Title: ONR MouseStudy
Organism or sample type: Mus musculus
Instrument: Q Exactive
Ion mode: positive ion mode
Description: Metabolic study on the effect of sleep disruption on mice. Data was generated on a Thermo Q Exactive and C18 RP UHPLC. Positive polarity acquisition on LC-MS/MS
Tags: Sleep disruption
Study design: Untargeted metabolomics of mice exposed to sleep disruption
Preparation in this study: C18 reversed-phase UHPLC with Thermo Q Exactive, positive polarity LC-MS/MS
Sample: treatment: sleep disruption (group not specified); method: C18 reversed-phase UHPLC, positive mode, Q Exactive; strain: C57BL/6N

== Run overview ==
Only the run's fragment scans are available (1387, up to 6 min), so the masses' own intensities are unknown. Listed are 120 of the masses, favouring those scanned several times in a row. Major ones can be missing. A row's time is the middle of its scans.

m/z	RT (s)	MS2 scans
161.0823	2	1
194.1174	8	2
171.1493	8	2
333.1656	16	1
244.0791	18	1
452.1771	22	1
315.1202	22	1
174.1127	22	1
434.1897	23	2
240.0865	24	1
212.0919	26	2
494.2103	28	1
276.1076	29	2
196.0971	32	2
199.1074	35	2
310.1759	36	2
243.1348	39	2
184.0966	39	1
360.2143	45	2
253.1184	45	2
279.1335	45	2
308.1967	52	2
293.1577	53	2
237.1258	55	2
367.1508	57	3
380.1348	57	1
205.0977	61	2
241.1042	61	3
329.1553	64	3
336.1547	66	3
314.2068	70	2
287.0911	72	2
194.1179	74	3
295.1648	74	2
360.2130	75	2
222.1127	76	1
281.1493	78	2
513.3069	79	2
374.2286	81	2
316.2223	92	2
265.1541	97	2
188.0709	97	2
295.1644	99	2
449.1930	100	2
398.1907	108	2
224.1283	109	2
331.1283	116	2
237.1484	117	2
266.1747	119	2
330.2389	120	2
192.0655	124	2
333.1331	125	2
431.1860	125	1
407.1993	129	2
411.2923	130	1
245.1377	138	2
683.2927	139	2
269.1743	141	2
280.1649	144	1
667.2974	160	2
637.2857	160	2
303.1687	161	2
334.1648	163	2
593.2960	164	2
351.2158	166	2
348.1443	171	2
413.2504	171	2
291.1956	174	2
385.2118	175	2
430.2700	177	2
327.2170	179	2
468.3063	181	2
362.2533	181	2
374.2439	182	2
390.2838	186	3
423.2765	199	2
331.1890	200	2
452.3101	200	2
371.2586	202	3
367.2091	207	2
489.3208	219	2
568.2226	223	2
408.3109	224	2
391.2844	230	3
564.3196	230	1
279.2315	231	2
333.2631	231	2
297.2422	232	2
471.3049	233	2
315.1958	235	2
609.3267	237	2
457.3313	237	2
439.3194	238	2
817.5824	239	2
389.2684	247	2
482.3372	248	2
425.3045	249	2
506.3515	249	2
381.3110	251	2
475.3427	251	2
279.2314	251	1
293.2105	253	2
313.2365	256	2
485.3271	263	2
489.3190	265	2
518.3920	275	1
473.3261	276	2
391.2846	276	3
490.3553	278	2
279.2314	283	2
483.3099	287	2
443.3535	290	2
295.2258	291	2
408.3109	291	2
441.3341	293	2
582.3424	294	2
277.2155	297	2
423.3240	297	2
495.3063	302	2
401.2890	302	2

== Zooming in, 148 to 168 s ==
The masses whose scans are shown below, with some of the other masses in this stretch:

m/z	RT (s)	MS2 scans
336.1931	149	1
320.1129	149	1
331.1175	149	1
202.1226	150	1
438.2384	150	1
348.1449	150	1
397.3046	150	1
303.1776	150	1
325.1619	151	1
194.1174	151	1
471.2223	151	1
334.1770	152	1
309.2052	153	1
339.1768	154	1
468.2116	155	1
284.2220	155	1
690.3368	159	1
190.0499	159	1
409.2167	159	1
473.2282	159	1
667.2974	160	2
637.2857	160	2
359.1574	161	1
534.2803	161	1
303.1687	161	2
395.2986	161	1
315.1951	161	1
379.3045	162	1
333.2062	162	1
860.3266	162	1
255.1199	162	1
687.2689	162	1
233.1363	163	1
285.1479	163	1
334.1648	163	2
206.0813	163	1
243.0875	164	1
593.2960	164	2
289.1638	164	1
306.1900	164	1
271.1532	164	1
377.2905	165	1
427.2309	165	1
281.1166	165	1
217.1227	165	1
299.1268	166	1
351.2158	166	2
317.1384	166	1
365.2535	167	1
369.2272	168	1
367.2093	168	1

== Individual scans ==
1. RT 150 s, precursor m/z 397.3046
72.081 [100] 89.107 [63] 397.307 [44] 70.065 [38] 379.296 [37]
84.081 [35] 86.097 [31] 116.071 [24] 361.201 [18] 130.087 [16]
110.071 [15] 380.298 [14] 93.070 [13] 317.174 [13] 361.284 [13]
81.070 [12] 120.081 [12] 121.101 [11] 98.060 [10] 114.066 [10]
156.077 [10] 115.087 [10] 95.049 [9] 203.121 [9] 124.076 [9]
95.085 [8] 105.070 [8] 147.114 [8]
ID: Ion C22H41N2O4+, likely [M+H]+ of C22H40N2O4; structure open. Estimated probability 0.84.
Annotated peaks: 70.065 C4H8N+; 72.081 C4H10N+; 81.070 C6H9+; 84.081 C5H10N+; 86.097 C5H12N+; 89.107 C4H13N2+; 93.070 C7H9+; 95.049 C6H7O+; 95.085 C7H11+; 98.060 C5H8NO+; 105.070 C8H9+; 115.087 C5H11N2O+; 116.071 C5H10NO2+; 120.081 C8H10N+; 124.076 C7H10NO+; 130.087 C6H12NO2+; 361.284 C22H37N2O2+ loss of 2 H2O; 379.296 C22H39N2O3+ loss of H2O; 397.307 C22H41N2O4+ precursor

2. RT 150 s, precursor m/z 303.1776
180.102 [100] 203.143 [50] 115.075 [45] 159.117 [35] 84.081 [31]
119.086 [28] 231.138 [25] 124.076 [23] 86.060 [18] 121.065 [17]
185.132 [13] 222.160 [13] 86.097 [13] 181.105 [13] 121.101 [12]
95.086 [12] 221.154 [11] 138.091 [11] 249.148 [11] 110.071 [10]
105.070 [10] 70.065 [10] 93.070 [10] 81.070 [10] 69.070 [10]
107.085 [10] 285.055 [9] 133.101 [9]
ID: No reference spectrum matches. No confident formula. By mass alone: 159.117 C12H15+, 119.086 C9H11+, 107.085 C8H11+, 105.070 C8H9+, 95.086 C7H11+, 93.070 C7H9+, 86.097 C5H12N+, 86.060 C4H8NO+, 84.081 C5H10N+, 81.070 C6H9+, 70.065 C4H8N+, 69.070 C5H9+. Possible markers: 84.081 (lysine or pipecolate immonium).

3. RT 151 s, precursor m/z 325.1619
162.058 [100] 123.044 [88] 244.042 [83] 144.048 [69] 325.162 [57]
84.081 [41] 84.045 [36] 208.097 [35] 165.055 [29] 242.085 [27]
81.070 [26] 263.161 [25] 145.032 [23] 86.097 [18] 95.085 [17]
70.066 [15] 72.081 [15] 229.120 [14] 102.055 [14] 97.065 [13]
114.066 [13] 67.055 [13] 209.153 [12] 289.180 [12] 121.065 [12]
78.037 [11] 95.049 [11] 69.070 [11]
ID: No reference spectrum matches. No confident formula. By mass alone: 102.055 C4H8NO2+, 95.085 C7H11+, 86.097 C5H12N+, 84.081 C5H10N+, 84.045 C4H6NO+, 81.070 C6H9+, 72.081 C4H10N+, 70.066 C4H8N+, 69.070 C5H9+, 67.055 C5H7+. Possible markers: 86.097 (leucine or isoleucine immonium), 84.081 (lysine or pipecolate immonium), 84.045 (glutamate or glutamine fragment).

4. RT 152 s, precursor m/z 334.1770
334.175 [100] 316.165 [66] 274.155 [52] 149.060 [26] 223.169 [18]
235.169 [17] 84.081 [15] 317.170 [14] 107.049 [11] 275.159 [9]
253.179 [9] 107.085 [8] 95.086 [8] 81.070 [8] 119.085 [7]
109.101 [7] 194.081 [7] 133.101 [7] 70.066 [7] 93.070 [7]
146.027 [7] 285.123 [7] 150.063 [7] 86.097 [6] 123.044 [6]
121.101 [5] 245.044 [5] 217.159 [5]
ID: Ion C17H24N3O4+, likely [M+H]+ of C17H23N3O4; structure open. Estimated probability 0.77.
Annotated peaks: 70.066 C4H8N+; 81.070 C6H9+; 84.081 C5H10N+; 86.097 C5H12N+; 93.070 C7H9+; 95.086 C7H11+; 107.049 C7H7O+; 107.085 C8H11+; 109.101 C8H13+; 119.085 C9H11+; 123.044 C7H7O2+; 149.060 C9H9O2+; 194.081 C10H12NO3+; 217.159 C15H21O+; 223.169 C14H23O2+; 235.169 C15H23O2+ loss of C2HN3O2; 274.155 C15H20N3O2+ loss of C2H4O2; 285.123 C16H17N2O3+; 316.165 C17H22N3O3+ loss of H2O; 334.175 C17H24N3O4+ precursor

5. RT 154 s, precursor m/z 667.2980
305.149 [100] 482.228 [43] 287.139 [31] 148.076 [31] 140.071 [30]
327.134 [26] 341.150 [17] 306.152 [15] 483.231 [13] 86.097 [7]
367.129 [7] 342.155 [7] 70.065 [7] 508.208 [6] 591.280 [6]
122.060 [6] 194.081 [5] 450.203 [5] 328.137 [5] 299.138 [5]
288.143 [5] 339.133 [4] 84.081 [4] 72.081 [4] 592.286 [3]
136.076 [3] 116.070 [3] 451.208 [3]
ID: Ion C34H43N4O10+, likely [M+H]+ of C34H42N4O10; structure open. Estimated probability 0.76.
Annotated peaks: 70.065 C4H8N+; 86.097 C5H12N+; 122.060 C7H8NO+; 140.071 C7H10NO2+; 148.076 C9H10NO+; 194.081 C10H12NO3+; 287.139 C16H19N2O3+; 299.138 C17H19N2O3+; 305.149 C16H21N2O4+; 327.134 C18H19N2O4+; 341.150 C19H21N2O4+; 367.129 C20H19N2O5+; 450.203 C25H28N3O5+; 482.228 C26H32N3O6+; 508.208 C27H30N3O7+; 591.280 C32H39N4O7+ loss of C2H4O3
Ranked candidates for C34H42N4O10 [M+H]+: COC(=O)C1C(=O)c2c([nH]c(CC3NC(=O)C(C)=C3CCO)c2C)C1c1[nH]c(CC2NC(=O)C(C(O)CO)=C2C)c(C)c1CCC(=O)O (in silico) (7%); Cc1c(C=O)[nH]c(Cc2[nH]c3c(c2C)C(=O)C(C(=O)O)C3c2[nH]c(CC3NC(=O)C(C(O)CO)C3C)c(C)c2CCC(=O)O)c1CCO (in silico) (3%); something else (90%)

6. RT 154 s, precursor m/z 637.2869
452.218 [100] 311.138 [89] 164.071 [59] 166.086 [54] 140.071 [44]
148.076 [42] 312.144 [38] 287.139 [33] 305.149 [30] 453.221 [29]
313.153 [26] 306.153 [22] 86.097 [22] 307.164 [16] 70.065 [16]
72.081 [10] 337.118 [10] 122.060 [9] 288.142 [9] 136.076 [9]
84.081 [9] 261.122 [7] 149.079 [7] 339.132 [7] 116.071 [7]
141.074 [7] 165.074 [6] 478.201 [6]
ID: Best ion formula, uncertain: C33H41N4O9+. Estimated probability 0.74.
Annotated peaks: 70.065 C4H8N+; 72.081 C4H10N+; 84.081 C5H10N+; 86.097 C5H12N+; 116.071 C5H10NO2+; 122.060 C7H8NO+; 136.076 C8H10NO+; 140.071 C7H10NO2+; 148.076 C9H10NO+; 164.071 C9H10NO2+; 166.086 C9H12NO2+; 287.139 C16H19N2O3+; 305.149 C16H21N2O4+; 307.164 C16H23N2O4+; 311.138 C18H19N2O3+; 337.118 C19H17N2O4+; 452.218 C25H30N3O5+; 478.201 C31H28NO4+

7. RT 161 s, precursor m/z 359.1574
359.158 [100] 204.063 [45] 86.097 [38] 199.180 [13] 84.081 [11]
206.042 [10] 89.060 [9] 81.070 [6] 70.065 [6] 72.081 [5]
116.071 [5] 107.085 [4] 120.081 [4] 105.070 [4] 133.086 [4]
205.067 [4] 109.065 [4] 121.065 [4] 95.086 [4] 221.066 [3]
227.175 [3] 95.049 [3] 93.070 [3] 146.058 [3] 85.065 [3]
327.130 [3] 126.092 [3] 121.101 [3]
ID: Ion C17H24N2NaO5+, likely [M+Na]+ of C17H24N2O5; structure open. This scan alone may not settle the call. Estimated probability 0.73.
Annotated peaks: 70.065 C4H8N+; 72.081 C4H10N+; 81.070 C6H9+; 84.081 C5H10N+; 85.065 C5H9O+; 86.097 C5H12N+; 93.070 C7H9+; 95.049 C6H7O+; 95.086 C7H11+; 105.070 C8H9+; 107.085 C8H11+; 109.065 C7H9O+; 116.071 C5H10NO2+; 120.081 C8H10N+; 121.065 C8H9O+; 126.092 C7H12NO+; 146.058 C7H9NNaO+; 204.063 C9H11NNaO3+; 206.042 C8H9NNaO4+; 327.130 C16H20N2NaO4+ loss of CH4O; 359.158 C17H24N2NaO5+ precursor

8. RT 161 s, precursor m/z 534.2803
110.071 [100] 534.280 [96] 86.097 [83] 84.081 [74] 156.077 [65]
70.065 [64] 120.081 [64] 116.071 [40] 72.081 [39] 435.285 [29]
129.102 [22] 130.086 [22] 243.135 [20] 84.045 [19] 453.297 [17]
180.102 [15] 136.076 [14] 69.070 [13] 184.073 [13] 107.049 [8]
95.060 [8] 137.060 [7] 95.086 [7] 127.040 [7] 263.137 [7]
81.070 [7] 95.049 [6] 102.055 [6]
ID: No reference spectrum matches. No confident formula. By mass alone: 127.040 C6H7O3+, 120.081 C8H10N+, 116.071 C5H10NO2+, 102.055 C4H8NO2+, 95.086 C7H11+, 95.060 C5H7N2+, 86.097 C5H12N+, 84.081 C5H10N+, 84.045 C4H6NO+, 81.070 C6H9+, 72.081 C4H10N+, 70.065 C4H8N+, 69.070 C5H9+. Possible markers: 120.081 (phenylalanine immonium), 84.081 (lysine or pipecolate immonium), 84.045 (glutamate or glutamine fragment).

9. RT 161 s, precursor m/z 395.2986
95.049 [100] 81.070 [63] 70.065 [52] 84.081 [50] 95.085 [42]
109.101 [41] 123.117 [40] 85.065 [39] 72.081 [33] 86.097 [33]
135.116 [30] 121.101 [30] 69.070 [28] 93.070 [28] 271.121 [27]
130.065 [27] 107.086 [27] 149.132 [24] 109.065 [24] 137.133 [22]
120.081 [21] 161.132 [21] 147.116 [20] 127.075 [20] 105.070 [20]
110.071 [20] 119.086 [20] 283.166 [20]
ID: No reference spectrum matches. No confident formula. By mass alone: 161.132 C12H17+, 149.132 C11H17+, 147.116 C11H15+, 137.133 C10H17+, 135.116 C10H15+, 130.065 C9H8N+, 123.117 C9H15+, 120.081 C8H10N+, 119.086 C9H11+, 110.071 C5H8N3+, 109.101 C8H13+, 109.065 C7H9O+, 107.086 C8H11+, 105.070 C8H9+, 95.085 C7H11+, 93.070 C7H9+, 86.097 C5H12N+, 84.081 C5H10N+, 81.070 C6H9+, 72.081 C4H10N+, 70.065 C4H8N+, 69.070 C5H9+. Possible markers: 130.065 (indole methylene), 120.081 (phenylalanine immonium), 110.071 (histidine immonium).

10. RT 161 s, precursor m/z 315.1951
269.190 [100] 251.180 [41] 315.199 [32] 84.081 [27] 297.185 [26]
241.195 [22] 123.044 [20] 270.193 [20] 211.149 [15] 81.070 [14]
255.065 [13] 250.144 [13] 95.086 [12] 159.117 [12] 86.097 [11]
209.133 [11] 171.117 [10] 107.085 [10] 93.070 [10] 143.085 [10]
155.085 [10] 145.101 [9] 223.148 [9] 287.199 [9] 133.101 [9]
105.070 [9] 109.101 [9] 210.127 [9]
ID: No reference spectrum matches. No confident formula. Mass differences fit H2O to 297.185, CH2O2 to 269.190, CH2O2 + H2O to 251.180, C2H2O3 to 241.195. By mass alone: 171.117 C13H15+, 159.117 C12H15+, 155.085 C12H11+, 145.101 C11H13+, 143.085 C11H11+, 109.101 C8H13+, 107.085 C8H11+, 105.070 C8H9+, 95.086 C7H11+, 93.070 C7H9+, 86.097 C5H12N+, 84.081 C5H10N+, 81.070 C6H9+. Possible markers: 84.081 (lysine or pipecolate immonium).

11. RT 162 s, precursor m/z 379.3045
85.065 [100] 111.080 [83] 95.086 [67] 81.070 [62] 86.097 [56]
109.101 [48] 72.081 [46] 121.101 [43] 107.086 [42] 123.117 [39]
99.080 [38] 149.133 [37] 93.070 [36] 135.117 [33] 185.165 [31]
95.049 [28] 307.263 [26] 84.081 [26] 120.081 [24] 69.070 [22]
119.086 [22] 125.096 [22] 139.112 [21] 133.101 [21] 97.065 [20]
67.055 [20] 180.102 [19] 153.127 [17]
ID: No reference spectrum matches. No confident formula. By mass alone: 149.133 C11H17+, 135.117 C10H15+, 123.117 C9H15+, 120.081 C8H10N+, 119.086 C9H11+, 109.101 C8H13+, 107.086 C8H11+, 95.086 C7H11+, 93.070 C7H9+, 86.097 C5H12N+, 84.081 C5H10N+, 81.070 C6H9+, 72.081 C4H10N+, 69.070 C5H9+, 67.055 C5H7+. Possible markers: 120.081 (phenylalanine immonium), 86.097 (leucine or isoleucine immonium), 84.081 (lysine or pipecolate immonium).

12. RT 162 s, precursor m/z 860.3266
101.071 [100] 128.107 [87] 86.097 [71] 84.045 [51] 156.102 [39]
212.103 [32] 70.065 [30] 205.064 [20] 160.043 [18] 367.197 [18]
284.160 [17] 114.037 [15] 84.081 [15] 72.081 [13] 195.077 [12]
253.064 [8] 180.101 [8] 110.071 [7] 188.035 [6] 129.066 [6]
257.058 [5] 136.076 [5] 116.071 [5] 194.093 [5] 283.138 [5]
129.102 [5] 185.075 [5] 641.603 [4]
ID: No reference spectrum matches. No confident formula. By mass alone: 156.102 C8H14NO2+, 129.066 C5H9N2O2+, 116.071 C5H10NO2+, 110.071 C5H8N3+, 101.071 C4H9N2O+, 86.097 C5H12N+, 84.081 C5H10N+, 84.045 C4H6NO+, 72.081 C4H10N+, 70.065 C4H8N+. Possible markers: 86.097 (leucine or isoleucine immonium), 84.081 (lysine or pipecolate immonium), 84.045 (glutamate or glutamine fragment).

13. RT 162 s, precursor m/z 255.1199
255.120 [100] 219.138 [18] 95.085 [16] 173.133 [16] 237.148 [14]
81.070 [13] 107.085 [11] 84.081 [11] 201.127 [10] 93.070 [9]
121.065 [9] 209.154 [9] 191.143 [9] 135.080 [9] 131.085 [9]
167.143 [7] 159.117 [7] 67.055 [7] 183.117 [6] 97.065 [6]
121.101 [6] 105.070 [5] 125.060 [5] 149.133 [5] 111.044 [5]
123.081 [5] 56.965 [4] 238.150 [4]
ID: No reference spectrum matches. No confident formula. By mass alone: 131.085 C10H11+, 105.070 C8H9+, 95.085 C7H11+, 93.070 C7H9+, 84.081 C5H10N+, 81.070 C6H9+, 67.055 C5H7+. Possible markers: 84.081 (lysine or pipecolate immonium).

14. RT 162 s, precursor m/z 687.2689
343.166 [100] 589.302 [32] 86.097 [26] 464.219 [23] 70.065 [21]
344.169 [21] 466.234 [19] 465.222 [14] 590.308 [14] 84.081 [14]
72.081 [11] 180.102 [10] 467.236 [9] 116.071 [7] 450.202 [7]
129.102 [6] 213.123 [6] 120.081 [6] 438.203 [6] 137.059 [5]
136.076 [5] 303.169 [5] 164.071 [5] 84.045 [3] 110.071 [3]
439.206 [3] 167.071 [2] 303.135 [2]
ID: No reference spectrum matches. No confident formula. By mass alone: 120.081 C8H10N+, 116.071 C5H10NO2+, 86.097 C5H12N+, 84.081 C5H10N+, 72.081 C4H10N+, 70.065 C4H8N+. Possible markers: 86.097 (leucine or isoleucine immonium), 70.065 (proline immonium).

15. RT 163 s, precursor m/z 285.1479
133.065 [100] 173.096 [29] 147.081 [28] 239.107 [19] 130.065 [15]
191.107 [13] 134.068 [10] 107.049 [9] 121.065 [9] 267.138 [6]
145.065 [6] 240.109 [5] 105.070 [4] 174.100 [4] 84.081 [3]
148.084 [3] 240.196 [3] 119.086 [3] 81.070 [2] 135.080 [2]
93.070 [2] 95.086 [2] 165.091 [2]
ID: Ion C18H21O3+, likely [M+H]+ of C18H20O3; structure open. Estimated probability 0.78.
Annotated peaks: 105.070 C8H9+; 107.049 C7H7O+; 121.065 C8H9O+; 133.065 C9H9O+; 145.065 C10H9O+; 147.081 C10H11O+; 173.096 C12H13O+; 191.107 C12H15O2+ loss of C6H6O; 239.107 C16H15O2+ loss of C2H6O; 267.138 C18H19O2+ loss of H2O
Ranked candidates for C18H20O3 [M+H]+: CC1c2cc(CCCO)ccc2OC1c1ccc(O)cc1 (10%); CC(O)Cc1ccc2c(c1)C(C)C(c1ccc(O)cc1)O2 (4%); something else (86%)

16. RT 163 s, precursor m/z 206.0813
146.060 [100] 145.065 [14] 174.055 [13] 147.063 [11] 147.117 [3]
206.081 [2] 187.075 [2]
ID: Ion C11H12NO3+, likely [M+H]+ of C11H11NO3; structure open. This scan alone may not settle the call. Estimated probability 0.91.
Annotated peaks: 145.065 C10H9O+ loss of CH3NO2; 146.060 C9H8NO+ loss of C2H4O2; 174.055 C10H8NO2+ loss of CH4O; 206.081 C11H12NO3+ precursor
Ranked candidates for C11H11NO3 [M+H]+: Methyl oxindole-3-acetate, COC(=O)CC1C(=O)Nc2ccccc21 (36%); something else (64%)

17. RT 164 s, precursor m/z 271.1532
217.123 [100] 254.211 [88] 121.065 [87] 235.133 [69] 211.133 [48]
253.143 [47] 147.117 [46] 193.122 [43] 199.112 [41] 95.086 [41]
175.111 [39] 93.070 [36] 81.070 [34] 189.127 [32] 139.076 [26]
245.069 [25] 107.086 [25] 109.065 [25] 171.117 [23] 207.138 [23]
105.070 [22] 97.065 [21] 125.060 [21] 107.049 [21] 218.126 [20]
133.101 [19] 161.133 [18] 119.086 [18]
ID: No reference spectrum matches. No confident formula. Mass differences fit H2O to 253.143, 2 H2O to 235.133, 3 H2O to 217.123, C2H4O2 to 211.133. By mass alone: 171.117 C13H15+, 161.133 C12H17+, 147.117 C11H15+, 119.086 C9H11+, 107.086 C8H11+, 105.070 C8H9+, 95.086 C7H11+, 93.070 C7H9+, 81.070 C6H9+.

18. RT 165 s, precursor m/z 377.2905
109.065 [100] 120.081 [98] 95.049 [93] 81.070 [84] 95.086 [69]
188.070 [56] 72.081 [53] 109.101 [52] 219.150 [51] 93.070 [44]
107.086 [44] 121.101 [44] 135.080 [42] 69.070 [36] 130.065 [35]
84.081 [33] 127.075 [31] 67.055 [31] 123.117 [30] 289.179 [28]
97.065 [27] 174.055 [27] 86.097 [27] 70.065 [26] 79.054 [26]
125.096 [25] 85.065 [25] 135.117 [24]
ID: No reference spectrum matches. Tentative formulas, best first: C21H37N4O2+ 0.18. By mass alone: 135.117 C10H15+, 130.065 C9H8N+, 123.117 C9H15+, 120.081 C8H10N+, 109.101 C8H13+, 107.086 C8H11+, 95.086 C7H11+, 93.070 C7H9+, 86.097 C5H12N+, 84.081 C5H10N+, 81.070 C6H9+, 79.054 C6H7+, 72.081 C4H10N+, 70.065 C4H8N+, 69.070 C5H9+, 67.055 C5H7+. Possible markers: 130.065 (indole methylene), 120.081 (phenylalanine immonium), 86.097 (leucine or isoleucine immonium).

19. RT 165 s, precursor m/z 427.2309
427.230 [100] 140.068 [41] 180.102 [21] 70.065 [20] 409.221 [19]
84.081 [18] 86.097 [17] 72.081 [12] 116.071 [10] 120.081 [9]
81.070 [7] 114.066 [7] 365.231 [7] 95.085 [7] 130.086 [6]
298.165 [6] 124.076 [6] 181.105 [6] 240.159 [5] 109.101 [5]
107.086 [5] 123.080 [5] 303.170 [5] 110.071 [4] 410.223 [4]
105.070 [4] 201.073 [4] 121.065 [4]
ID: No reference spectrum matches. Tentative formulas, best first: C21H32N4NaO4+ 0.12. Mass differences fit H2O to 409.221. By mass alone: 120.081 C8H10N+, 116.071 C5H10NO2+, 109.101 C8H13+, 107.086 C8H11+, 105.070 C8H9+, 95.085 C7H11+, 86.097 C5H12N+, 84.081 C5H10N+, 81.070 C6H9+, 72.081 C4H10N+, 70.065 C4H8N+. Possible markers: 120.081 (phenylalanine immonium), 86.097 (leucine or isoleucine immonium), 84.081 (lysine or pipecolate immonium).

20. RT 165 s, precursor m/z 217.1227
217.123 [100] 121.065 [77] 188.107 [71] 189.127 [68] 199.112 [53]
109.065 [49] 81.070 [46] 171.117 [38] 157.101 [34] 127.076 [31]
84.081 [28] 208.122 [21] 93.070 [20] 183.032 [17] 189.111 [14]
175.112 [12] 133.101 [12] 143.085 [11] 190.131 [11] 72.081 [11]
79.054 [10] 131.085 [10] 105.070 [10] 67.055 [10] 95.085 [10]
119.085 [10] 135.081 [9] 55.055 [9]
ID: Possibly a dimer of the ion at 109.065. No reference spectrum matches. No confident formula. Mass differences fit H2O to 199.112, CO to 189.127, CH2O2 to 171.117, C2H4O2 to 157.101. By mass alone: 171.117 C13H15+, 157.101 C12H13+, 143.085 C11H11+, 131.085 C10H11+, 119.085 C9H11+, 105.070 C8H9+, 95.085 C7H11+, 93.070 C7H9+, 84.081 C5H10N+, 81.070 C6H9+, 79.054 C6H7+, 72.081 C4H10N+, 67.055 C5H7+, 55.055 C4H7+. Possible markers: 84.081 (lysine or pipecolate immonium).

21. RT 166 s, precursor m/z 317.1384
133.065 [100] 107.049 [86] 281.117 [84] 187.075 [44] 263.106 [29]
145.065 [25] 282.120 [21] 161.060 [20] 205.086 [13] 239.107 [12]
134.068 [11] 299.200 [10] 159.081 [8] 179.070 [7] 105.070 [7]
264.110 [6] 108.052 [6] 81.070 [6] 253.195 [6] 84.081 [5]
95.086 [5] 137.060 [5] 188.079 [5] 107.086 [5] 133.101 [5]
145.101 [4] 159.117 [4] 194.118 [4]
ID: Ion C18H21O5+, likely [M+H]+ of C18H20O5; structure open. Estimated probability 0.76.
Annotated peaks: 81.070 C6H9+; 95.086 C7H11+; 105.070 C8H9+; 107.049 C7H7O+; 107.086 C8H11+; 133.065 C9H9O+; 137.060 C8H9O2+; 145.065 C10H9O+; 145.101 C11H13+; 159.081 C11H11O+; 159.117 C12H15+; 161.060 C10H9O2+; 179.070 C10H11O3+; 187.075 C12H11O2+; 205.086 C12H13O3+; 239.107 C16H15O2+ loss of C2H6O3; 263.106 C18H15O2+ loss of 3 H2O; 281.117 C18H17O3+ loss of 2 H2O

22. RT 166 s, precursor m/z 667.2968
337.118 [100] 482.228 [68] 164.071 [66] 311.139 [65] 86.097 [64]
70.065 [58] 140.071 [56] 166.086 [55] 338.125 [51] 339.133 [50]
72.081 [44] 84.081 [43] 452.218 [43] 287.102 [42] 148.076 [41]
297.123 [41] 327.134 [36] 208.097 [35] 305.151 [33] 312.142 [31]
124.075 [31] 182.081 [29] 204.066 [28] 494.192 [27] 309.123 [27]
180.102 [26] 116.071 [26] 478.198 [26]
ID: Ion C34H43N4O10+, likely [M+H]+ of C34H42N4O10; structure open. This scan alone may not settle the call. Estimated probability 0.72.
Annotated peaks: 70.065 C4H8N+; 72.081 C4H10N+; 84.081 C5H10N+; 86.097 C5H12N+; 116.071 C5H10NO2+; 124.075 C7H10NO+; 140.071 C7H10NO2+; 148.076 C9H10NO+; 164.071 C9H10NO2+; 166.086 C9H12NO2+; 180.102 C10H14NO2+; 182.081 C9H12NO3+; 204.066 C11H10NO3+; 208.097 C11H14NO3+; 287.102 C15H15N2O4+; 297.123 C17H17N2O3+; 305.151 C16H21N2O4+; 309.123 C18H17N2O3+; 311.139 C18H19N2O3+; 327.134 C18H19N2O4+; 337.118 C19H17N2O4+; 338.125 C16H20NO7+; 339.133 C19H19N2O4+; 452.218 C25H30N3O5+; 478.198 C26H28N3O6+; 482.228 C26H32N3O6+; 494.192 C26H28N3O7+
Ranked candidates for C34H42N4O10 [M+H]+: Cc1c(C=O)[nH]c(Cc2[nH]c3c(c2C)C(=O)C(C(=O)O)C3c2[nH]c(CC3NC(=O)C(C(O)CO)C3C)c(C)c2CCC(=O)O)c1CCO (in silico) (8%); COC(=O)C1C(=O)C2=C(C)C(CC3NC(=O)C(C)=C3CCO)=NC2C1c1[nH]c(CC2NC(=O)C(C(O)CO)=C2C)c(C)c1CCC(=O)O (3%); something else (89%)

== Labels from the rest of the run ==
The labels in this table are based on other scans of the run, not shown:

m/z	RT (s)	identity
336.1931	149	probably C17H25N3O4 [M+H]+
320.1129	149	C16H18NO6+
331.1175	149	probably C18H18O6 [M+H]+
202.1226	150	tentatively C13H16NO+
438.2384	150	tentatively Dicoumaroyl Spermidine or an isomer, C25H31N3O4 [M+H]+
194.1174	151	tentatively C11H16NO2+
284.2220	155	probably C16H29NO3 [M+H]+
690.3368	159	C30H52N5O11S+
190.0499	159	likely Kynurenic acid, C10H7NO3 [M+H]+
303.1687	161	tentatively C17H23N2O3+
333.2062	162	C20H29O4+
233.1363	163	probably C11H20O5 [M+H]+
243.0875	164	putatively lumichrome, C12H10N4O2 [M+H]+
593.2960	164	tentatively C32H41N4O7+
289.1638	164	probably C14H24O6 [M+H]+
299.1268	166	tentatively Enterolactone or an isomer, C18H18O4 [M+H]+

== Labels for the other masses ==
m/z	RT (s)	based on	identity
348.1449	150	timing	probably [M+NH4]+ of the molecule that gives 331.1175 (C18H18O6)
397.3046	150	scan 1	probably C22H40N2O4 [M+H]+
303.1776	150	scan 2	not assigned
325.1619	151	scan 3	not assigned
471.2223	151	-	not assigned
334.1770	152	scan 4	probably C17H23N3O4 [M+H]+
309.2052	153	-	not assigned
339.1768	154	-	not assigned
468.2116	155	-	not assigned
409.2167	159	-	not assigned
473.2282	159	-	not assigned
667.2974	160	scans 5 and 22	probably C34H42N4O10 [M+H]+
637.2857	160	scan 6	tentatively C33H41N4O9+
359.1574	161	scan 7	probably C17H24N2O5 [M+Na]+
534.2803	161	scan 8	not assigned
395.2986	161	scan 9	not assigned
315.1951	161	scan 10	not assigned
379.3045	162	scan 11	not assigned
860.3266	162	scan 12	not assigned
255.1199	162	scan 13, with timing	probably [M+Na]+ of the molecule that gives 233.1363 (C11H20O5)
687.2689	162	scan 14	not assigned
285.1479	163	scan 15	probably C18H20O3 [M+H]+
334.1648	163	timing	probably [M+NH4]+ of the molecule that gives 317.1384 (C18H20O5)
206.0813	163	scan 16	probably C11H11NO3 [M+H]+
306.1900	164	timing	probably [M+NH4]+ of the molecule that gives 289.1638 (C14H24O6)
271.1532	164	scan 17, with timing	probably [M+H-H2O]+ of the molecule that gives 289.1638 (C14H24O6)
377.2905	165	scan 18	not assigned
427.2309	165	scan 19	not assigned
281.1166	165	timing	probably [M+H-H2O]+ of the molecule that gives 299.1268 (tentatively Enterolactone or an isomer)
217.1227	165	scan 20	not assigned
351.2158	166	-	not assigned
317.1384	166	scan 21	probably C18H20O5 [M+H]+
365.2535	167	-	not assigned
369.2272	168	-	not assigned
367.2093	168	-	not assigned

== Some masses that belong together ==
- At 149 s, 2 masses probably come from one molecule, C18H18O6: 331.1175 [M+H]+ and 348.1449 [M+NH4]+.
- At 163 s, 2 masses probably come from one molecule, C11H20O5: 233.1363 [M+H]+ and 255.1199 [M+Na]+.
- At 164 s, 3 masses probably come from one molecule, C14H24O6: 289.1638 [M+H]+, 306.1900 [M+NH4]+ and 271.1532 [M+H-H2O]+.
- At 166 s, 2 masses probably come from one molecule, tentatively Enterolactone or an isomer (C18H18O4): 299.1268 [M+H]+ and 281.1166 [M+H-H2O]+.
- At 166 s, 2 masses probably come from one molecule, C18H20O5: 317.1384 [M+H]+ and 334.1648 [M+NH4]+.